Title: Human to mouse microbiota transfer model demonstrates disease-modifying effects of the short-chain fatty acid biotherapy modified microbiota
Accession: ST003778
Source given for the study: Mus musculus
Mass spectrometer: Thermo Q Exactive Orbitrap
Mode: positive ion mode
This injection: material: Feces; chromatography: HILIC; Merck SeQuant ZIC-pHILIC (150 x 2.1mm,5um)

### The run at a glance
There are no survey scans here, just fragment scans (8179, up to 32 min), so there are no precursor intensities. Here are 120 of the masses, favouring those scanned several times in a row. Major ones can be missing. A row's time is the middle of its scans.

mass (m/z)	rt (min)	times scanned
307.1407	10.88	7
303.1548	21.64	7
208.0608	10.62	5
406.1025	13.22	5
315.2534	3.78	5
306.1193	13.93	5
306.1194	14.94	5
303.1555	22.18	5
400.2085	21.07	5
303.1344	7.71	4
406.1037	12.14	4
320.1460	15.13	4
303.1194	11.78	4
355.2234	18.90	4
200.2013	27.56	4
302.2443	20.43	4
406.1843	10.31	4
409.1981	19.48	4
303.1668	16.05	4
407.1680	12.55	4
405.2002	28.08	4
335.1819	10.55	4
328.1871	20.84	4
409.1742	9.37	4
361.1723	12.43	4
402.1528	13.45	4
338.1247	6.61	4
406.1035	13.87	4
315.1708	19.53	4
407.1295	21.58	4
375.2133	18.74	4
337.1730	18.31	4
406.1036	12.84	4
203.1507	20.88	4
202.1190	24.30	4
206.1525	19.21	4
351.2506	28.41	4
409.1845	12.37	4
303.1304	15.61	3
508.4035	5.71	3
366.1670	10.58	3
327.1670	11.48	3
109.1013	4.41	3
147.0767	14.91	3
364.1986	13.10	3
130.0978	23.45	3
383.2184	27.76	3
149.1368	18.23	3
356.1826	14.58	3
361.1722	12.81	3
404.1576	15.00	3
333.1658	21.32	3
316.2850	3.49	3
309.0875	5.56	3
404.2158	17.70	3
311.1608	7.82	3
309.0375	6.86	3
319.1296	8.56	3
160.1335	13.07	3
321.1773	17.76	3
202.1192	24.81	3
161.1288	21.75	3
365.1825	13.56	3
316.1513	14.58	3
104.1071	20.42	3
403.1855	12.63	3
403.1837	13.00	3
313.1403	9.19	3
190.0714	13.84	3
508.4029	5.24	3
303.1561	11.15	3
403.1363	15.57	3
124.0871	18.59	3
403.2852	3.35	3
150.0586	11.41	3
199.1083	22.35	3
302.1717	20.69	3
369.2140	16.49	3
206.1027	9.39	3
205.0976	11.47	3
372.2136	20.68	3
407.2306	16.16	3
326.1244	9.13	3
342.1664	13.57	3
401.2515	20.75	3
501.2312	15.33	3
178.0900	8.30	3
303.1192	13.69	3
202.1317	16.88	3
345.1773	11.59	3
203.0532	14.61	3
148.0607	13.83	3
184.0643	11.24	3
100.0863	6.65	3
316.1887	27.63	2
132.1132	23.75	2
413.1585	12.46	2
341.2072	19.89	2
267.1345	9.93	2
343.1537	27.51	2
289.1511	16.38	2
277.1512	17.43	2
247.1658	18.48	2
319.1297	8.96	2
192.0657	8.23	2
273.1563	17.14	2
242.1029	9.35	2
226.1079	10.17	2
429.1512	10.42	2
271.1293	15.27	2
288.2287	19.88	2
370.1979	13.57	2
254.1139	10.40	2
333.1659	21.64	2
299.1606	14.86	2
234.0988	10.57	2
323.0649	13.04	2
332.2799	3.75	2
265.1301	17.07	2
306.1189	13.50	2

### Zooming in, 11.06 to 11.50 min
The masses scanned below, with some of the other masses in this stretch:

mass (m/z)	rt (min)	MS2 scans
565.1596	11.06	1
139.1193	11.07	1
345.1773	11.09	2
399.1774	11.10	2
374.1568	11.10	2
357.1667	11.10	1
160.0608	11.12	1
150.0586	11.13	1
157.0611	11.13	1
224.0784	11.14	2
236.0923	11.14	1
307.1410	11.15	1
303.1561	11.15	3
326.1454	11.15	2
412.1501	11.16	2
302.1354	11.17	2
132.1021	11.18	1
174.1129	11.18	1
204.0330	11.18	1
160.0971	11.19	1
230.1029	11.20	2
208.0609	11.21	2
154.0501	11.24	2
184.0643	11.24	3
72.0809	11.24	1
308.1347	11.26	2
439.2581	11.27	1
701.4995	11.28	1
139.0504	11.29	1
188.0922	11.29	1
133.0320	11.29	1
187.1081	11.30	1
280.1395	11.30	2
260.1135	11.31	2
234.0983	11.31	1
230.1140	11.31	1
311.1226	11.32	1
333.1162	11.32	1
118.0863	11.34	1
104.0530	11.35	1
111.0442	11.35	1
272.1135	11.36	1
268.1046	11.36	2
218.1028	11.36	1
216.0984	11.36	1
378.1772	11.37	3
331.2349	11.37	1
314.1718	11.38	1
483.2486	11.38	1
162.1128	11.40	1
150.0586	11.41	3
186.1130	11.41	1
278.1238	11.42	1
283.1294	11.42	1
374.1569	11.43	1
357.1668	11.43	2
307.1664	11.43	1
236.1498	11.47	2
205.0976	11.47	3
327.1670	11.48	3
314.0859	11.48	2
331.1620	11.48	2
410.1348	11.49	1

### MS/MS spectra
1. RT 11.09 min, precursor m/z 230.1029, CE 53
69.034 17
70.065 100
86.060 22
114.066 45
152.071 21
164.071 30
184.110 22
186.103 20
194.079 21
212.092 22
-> Tentative composition C10H16NO5+. This spectrum alone may not be enough to confirm it. Estimated probability 0.82. The spectrum may be mixed.

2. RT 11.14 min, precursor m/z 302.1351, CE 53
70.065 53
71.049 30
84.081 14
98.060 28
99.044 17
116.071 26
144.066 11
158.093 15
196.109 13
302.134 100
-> Composition C12H20N3O6+; not identified further. Estimated probability 0.99.

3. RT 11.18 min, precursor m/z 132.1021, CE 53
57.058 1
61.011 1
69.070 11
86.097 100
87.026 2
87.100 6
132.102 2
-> Composition C6H14NO2+; not identified further. Estimated probability 1.00. Class: Carboxylic acids and derivatives.

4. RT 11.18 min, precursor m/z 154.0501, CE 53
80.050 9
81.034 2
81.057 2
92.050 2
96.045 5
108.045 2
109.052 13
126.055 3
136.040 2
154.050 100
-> Composition C7H8NO3+; not identified further. Estimated probability 1.00.
Ranked candidates for C7H7NO3 [M+H]+:
2-(4-oxo-1-pyridinyl)acetic acid, O=C(O)Cn1ccc(=O)cc1: 0.20
other: 0.80

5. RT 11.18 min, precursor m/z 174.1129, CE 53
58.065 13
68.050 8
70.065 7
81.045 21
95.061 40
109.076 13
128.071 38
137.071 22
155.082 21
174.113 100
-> Tentative composition C8H16NO3+. The spectrum may be mixed.

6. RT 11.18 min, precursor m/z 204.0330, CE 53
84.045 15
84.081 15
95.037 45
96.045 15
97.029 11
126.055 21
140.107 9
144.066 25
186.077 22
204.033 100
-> Tentative composition C7H10NO4S+. Estimated probability 0.78. The spectrum may be mixed.

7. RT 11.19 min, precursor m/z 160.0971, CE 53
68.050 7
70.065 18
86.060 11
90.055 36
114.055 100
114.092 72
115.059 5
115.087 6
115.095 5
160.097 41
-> C7H14NO3+; most likely C7H13NO3 as [M+H]+. No structure assigned. Estimated probability 0.94.

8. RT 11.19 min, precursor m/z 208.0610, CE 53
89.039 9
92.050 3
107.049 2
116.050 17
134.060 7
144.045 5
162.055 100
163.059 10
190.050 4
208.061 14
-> C10H10NO4+; most likely C10H9NO4 as [M+H]+. No structure assigned. Estimated probability 0.98. Class: Indoles and derivatives.
Ranked candidates for C10H9NO4 [M+H]+:
2-(7-hydroxy-2-oxo-1,3-dihydroindol-3-yl)acetic acid, O=C(O)CC1C(=O)Nc2c(O)cccc21: 0.14
2-(6-hydroxy-2-oxo-1,3-dihydroindol-3-yl)acetic acid, O=C(O)CC1C(=O)Nc2cc(O)ccc21: 0.05
2-(5-hydroxy-2-oxo-1,3-dihydroindol-3-yl)acetic acid, O=C(O)CC1C(=O)Nc2ccc(O)cc21 (in silico): 0.03
other: 0.78

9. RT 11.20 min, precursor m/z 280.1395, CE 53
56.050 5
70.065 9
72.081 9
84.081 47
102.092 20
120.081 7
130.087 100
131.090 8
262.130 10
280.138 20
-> C11H22NO7+; most likely C11H21NO7 as [M+H]+. No structure assigned. Estimated probability 0.98. Class: Carboxylic acids and derivatives.

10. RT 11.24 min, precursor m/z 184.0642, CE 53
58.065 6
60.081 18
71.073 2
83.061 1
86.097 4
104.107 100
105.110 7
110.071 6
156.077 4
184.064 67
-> Composition C5H14NO4S+; not identified further. Estimated probability 1.00. Class: Organic sulfuric acids and derivatives.

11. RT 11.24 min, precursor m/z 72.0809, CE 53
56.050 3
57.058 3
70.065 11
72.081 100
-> Tentative composition C4H10N+.

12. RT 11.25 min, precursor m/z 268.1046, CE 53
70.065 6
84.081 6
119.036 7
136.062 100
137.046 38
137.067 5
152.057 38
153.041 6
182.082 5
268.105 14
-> Tentatively Adenosine, Nc1ncnc2c1ncn2C1OC(CO)C(O)C1O (C10H13N5O4, [M+H]+). Estimated probability 0.62. Class: Purine nucleosides.
Ranked candidates for C10H13N5O4 [M+H]+:
Adenosine, Nc1ncnc2c1ncn2C1OC(CO)C(O)C1O: 0.62
2'-Deoxyguanosine, N=c1nc(O)c2ncn(C3CC(O)C(CO)O3)c2[nH]1: 0.03
other: 0.35

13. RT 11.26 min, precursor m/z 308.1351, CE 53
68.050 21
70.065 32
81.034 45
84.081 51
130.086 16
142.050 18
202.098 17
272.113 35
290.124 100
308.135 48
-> C12H22NO8+; most likely C12H21NO8 as [M+H]+. No structure assigned. Estimated probability 0.76.

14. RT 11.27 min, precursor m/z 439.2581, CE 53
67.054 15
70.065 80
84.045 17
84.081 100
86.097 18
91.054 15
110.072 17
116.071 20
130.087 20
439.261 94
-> Small ions: 130.087 C6H12NO2+, 116.071 C5H10NO2+, 86.097 C5H12N+, 84.081 C5H10N+, 70.065 C4H8N+. Possible markers: 86.097 (leucine or isoleucine immonium), 84.081 (lysine or pipecolate immonium), 70.065 (proline immonium). The spectrum may be mixed.

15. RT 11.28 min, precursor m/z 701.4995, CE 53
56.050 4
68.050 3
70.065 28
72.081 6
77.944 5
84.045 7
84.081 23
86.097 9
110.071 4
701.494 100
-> Small ions: 86.097 C5H12N+, 84.081 C5H10N+, 84.045 C4H6NO+, 72.081 C4H10N+, 70.065 C4H8N+. Possible markers: 86.097 (leucine or isoleucine immonium), 84.081 (lysine or pipecolate immonium), 84.045 (glutamate or glutamine fragment).

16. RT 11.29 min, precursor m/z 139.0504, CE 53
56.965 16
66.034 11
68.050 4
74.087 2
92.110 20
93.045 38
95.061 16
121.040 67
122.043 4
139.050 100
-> Likely Urocanic acid, O=C(O)C=Cc1cnc[nH]1 (C6H6N2O2, [M+H]+). Estimated probability 0.77. Class: Azoles.
Ranked candidates for C6H6N2O2 [M+H]+:
Urocanic acid, O=C(O)C=Cc1cnc[nH]1: 0.77
other: 0.23

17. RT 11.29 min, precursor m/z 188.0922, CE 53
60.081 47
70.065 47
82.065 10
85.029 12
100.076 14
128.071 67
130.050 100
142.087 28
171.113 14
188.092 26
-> Composition C8H14NO4+; not identified further. Estimated probability 1.00.

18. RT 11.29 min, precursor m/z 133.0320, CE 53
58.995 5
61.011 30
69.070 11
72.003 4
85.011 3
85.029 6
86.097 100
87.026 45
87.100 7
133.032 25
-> Precursor loses CH2O2 to 87.026. Small ions: 85.029 C4H5O2+, 69.070 C5H9+.

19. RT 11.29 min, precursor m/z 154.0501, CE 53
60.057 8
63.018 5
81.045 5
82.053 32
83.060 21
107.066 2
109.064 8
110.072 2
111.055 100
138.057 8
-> Tentative composition C7H8NO3+. Some main peaks are unassigned, so the spectrum may be mixed.

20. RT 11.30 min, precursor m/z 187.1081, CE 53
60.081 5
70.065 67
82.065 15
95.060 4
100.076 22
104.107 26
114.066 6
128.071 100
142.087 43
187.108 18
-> Tentatively 1-(3-amino-3-oxopropyl)pyrrolidine-2-carboxylic acid, NC(=O)CCN1CCCC1C(=O)O (C8H14N2O3, [M+H]+). Estimated probability 0.65. Class: Carboxylic acids and derivatives.
Ranked candidates for C8H14N2O3 [M+H]+:
1-(3-amino-3-oxopropyl)pyrrolidine-2-carboxylic acid, NC(=O)CCN1CCCC1C(=O)O: 0.65
other: 0.35

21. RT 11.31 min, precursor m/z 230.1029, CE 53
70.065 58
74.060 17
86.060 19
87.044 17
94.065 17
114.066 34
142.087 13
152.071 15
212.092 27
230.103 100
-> Tentative composition C10H16NO5+. This spectrum alone may not be enough to confirm it. Estimated probability 0.82. The spectrum may be mixed.

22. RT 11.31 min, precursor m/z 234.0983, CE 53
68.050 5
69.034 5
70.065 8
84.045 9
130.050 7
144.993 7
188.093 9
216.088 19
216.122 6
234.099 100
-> Tentative composition C9H16NO6+. Estimated probability 0.86.

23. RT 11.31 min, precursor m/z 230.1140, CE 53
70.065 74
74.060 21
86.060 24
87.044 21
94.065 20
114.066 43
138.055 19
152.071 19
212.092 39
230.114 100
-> Tentative composition C9H16N3O4+. Estimated probability 0.82. The spectrum may be mixed.

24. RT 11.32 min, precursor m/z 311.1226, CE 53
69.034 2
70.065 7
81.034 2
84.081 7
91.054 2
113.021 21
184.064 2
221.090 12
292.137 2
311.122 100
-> Tentative formulas, best first: C12H20N2NaO6+, score 0.14. Small ions: 91.054 C7H7+, 84.081 C5H10N+, 81.034 C5H5O+, 70.065 C4H8N+, 69.034 C4H5O+. Possible markers: 84.081 (lysine or pipecolate immonium), 70.065 (proline immonium).

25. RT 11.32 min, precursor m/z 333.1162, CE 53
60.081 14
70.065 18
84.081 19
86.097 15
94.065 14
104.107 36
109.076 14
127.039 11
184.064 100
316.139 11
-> Small ions: 104.107 C5H14NO+, 86.097 C5H12N+, 84.081 C5H10N+, 70.065 C4H8N+, 60.081 C3H10N+. Possible markers: 104.107 (choline), 84.081 (lysine or pipecolate immonium), 70.065 (proline immonium). The spectrum may be mixed.

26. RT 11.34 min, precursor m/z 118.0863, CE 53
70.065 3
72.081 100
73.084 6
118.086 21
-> Composition C5H12NO2+; not identified further. Estimated probability 0.99. Class: Carboxylic acids and derivatives.

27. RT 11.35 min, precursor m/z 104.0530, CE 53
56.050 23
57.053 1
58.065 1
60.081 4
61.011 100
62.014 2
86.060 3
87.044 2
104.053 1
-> Composition C4H10NS+; not identified further. May be an in-source fragment. Estimated probability 1.00.

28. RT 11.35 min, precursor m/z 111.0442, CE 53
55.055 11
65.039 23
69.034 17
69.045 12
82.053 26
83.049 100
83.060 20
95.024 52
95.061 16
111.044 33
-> Tentative composition C6H7O2+. This spectrum alone may not be enough to confirm it. Estimated probability 0.84.
Ranked candidates for C6H6O2 [M+H]+:
2-Furanacetaldehyde, O=CCc1ccco1: 0.28
Hydroquinone, Oc1ccc(O)cc1: 0.04
Resorcinol, Oc1cccc(O)c1: 0.03
other: 0.65

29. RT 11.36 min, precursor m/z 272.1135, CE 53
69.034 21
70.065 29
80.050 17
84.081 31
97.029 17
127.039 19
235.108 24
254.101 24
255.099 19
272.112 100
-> Tentative composition C12H18NO6+. Estimated probability 0.60. The spectrum may be mixed.
Ranked candidates for C12H17NO6 [M+H]+:
P-aminophenyl-alpha-galactopyranoside, Nc1ccc(OC2OC(CO)C(O)C(O)C2O)cc1: 0.21
other: 0.79

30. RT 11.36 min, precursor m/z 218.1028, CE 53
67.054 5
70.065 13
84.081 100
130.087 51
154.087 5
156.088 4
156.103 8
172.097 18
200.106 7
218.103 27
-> Composition C9H16NO5+; not identified further. Estimated probability 1.00. Class: Carboxylic acids and derivatives.

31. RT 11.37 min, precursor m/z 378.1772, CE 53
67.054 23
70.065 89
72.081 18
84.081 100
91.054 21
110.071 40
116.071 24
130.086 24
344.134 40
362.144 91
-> Small ions: 130.086 C6H12NO2+, 116.071 C5H10NO2+, 110.071 C5H8N3+, 84.081 C5H10N+, 70.065 C4H8N+. Possible markers: 110.071 (histidine immonium), 84.081 (lysine or pipecolate immonium), 70.065 (proline immonium).

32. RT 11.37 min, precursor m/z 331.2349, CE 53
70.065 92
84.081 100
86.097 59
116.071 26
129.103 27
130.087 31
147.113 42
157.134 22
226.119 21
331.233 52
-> Tentative composition C15H31N4O4+. Estimated probability 0.83. The spectrum may be mixed.
Ranked candidates for C15H30N4O4 [M+H]+:
alanylisoleucyllysine, CCC(C)C(NC(=O)C(C)N)C(=O)NC(CCCCN)C(=O)O: 0.15
isoleucylalanyllysine, CCC(C)C(N)C(=O)NC(C)C(=O)NC(CCCCN)C(=O)O: 0.14
leucylalanyllysine, CC(C)CC(N)C(=O)NC(C)C(=O)NC(CCCCN)C(=O)O: 0.05
alanylleucyllysine, CC(C)CC(NC(=O)C(C)N)C(=O)NC(CCCCN)C(=O)O: 0.05
other: 0.61

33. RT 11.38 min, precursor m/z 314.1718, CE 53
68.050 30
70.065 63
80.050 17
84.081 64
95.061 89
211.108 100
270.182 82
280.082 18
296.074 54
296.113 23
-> Tentative formulas, best first: C14H24N3O5+, score 0.43. Precursor loses CO2 to 270.182. Small ions: 95.061 C5H7N2+, 84.081 C5H10N+, 80.050 C5H6N+, 70.065 C4H8N+, 68.050 C4H6N+. Possible markers: 84.081 (lysine or pipecolate immonium), 70.065 (proline immonium). The spectrum may be mixed.

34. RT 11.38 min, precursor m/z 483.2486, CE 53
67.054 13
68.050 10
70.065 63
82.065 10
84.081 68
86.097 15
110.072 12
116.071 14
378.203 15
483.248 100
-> Small ions: 116.071 C5H10NO2+, 86.097 C5H12N+, 84.081 C5H10N+, 70.065 C4H8N+, 67.054 C5H7+. Possible markers: 86.097 (leucine or isoleucine immonium), 84.081 (lysine or pipecolate immonium), 70.065 (proline immonium).

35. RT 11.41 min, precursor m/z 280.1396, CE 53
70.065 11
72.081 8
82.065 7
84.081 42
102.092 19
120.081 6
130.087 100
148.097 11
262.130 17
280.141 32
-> C11H22NO7+; most likely C11H21NO7 as [M+H]+. No structure assigned. Estimated probability 0.98. Class: Carboxylic acids and derivatives.

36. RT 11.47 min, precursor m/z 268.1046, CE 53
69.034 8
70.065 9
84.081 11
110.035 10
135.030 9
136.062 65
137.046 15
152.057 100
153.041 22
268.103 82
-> C10H14N5O4+; most likely C10H13N5O4 as [M+H]+. No structure assigned. Estimated probability 0.95. Class: Purine nucleosides.
Ranked candidates for C10H13N5O4 [M+H]+:
2'-Deoxyguanosine, N=c1nc(O)c2ncn(C3CC(O)C(CO)O3)c2[nH]1: 0.20
O=c1[nH]c(NC2CC(O)C(CO)O2)nc2nc[nH]c12: 0.04
other: 0.76

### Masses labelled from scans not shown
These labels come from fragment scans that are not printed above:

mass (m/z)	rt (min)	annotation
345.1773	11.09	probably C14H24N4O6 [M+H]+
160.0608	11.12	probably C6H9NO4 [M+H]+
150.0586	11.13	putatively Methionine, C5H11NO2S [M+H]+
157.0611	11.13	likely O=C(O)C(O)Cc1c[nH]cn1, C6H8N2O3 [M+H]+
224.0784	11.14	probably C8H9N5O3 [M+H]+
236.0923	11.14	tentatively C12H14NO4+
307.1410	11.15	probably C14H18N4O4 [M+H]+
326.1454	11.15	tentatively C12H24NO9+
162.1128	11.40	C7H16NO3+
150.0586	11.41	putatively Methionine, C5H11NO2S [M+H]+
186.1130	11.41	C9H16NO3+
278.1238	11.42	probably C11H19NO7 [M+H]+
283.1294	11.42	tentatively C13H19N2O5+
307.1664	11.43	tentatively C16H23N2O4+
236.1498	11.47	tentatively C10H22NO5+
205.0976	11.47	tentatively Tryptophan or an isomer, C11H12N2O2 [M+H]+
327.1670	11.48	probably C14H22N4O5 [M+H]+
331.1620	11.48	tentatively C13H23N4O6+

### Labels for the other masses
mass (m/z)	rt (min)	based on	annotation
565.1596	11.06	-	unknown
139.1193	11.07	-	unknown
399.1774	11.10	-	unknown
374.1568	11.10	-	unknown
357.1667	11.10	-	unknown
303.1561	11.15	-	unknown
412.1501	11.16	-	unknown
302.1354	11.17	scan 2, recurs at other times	C12H20N3O6+ (perhaps background, or a peak's tail)
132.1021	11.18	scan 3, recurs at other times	C6H14NO2+ (perhaps background, or a peak's tail)
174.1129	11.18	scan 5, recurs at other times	tentatively C8H16NO3+ (the spectrum may be mixed) (perhaps background, or a peak's tail)
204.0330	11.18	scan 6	tentatively C7H10NO4S+ (the spectrum may be mixed)
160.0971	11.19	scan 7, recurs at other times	probably C7H13NO3 [M+H]+ (perhaps background, or a peak's tail)
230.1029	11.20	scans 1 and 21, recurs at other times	tentatively C10H16NO5+ (the spectrum may be mixed) (perhaps background, or a peak's tail)
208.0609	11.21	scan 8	probably C10H9NO4 [M+H]+
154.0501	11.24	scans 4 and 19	C7H8NO3+
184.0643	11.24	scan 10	C5H14NO4S+
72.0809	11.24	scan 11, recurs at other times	tentatively C4H10N+ (perhaps background, or a peak's tail)
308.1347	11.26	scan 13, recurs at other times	probably C12H21NO8 [M+H]+ (perhaps background, or a peak's tail)
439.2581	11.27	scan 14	unknown
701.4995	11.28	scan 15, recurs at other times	unknown (perhaps background, or a peak's tail)
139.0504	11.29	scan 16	likely Urocanic acid, C6H6N2O2 [M+H]+
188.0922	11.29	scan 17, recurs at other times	C8H14NO4+ (perhaps background, or a peak's tail)
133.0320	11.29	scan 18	unknown
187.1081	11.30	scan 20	tentatively 1-(3-amino-3-oxopropyl)pyrrolidine-2-carboxylic acid, C8H14N2O3 [M+H]+
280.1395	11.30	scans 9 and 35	probably C11H21NO7 [M+H]+
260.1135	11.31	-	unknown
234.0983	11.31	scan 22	tentatively C9H16NO6+
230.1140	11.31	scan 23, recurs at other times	tentatively C9H16N3O4+ (the spectrum may be mixed) (perhaps background, or a peak's tail)
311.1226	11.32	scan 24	unknown
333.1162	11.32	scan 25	unknown
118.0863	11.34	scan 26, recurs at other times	C5H12NO2+ (perhaps background, or a peak's tail)
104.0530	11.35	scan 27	C4H10NS+
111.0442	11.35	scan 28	tentatively C6H7O2+
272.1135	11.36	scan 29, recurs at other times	tentatively C12H18NO6+ (the spectrum may be mixed) (perhaps background, or a peak's tail)
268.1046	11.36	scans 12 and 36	tentatively Adenosine, C10H13N5O4 [M+H]+
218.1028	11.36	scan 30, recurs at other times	C9H16NO5+ (perhaps background, or a peak's tail)
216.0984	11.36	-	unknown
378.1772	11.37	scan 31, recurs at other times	unknown (perhaps background, or a peak's tail)
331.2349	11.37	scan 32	tentatively C15H31N4O4+ (the spectrum may be mixed)
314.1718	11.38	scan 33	unknown
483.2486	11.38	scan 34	unknown
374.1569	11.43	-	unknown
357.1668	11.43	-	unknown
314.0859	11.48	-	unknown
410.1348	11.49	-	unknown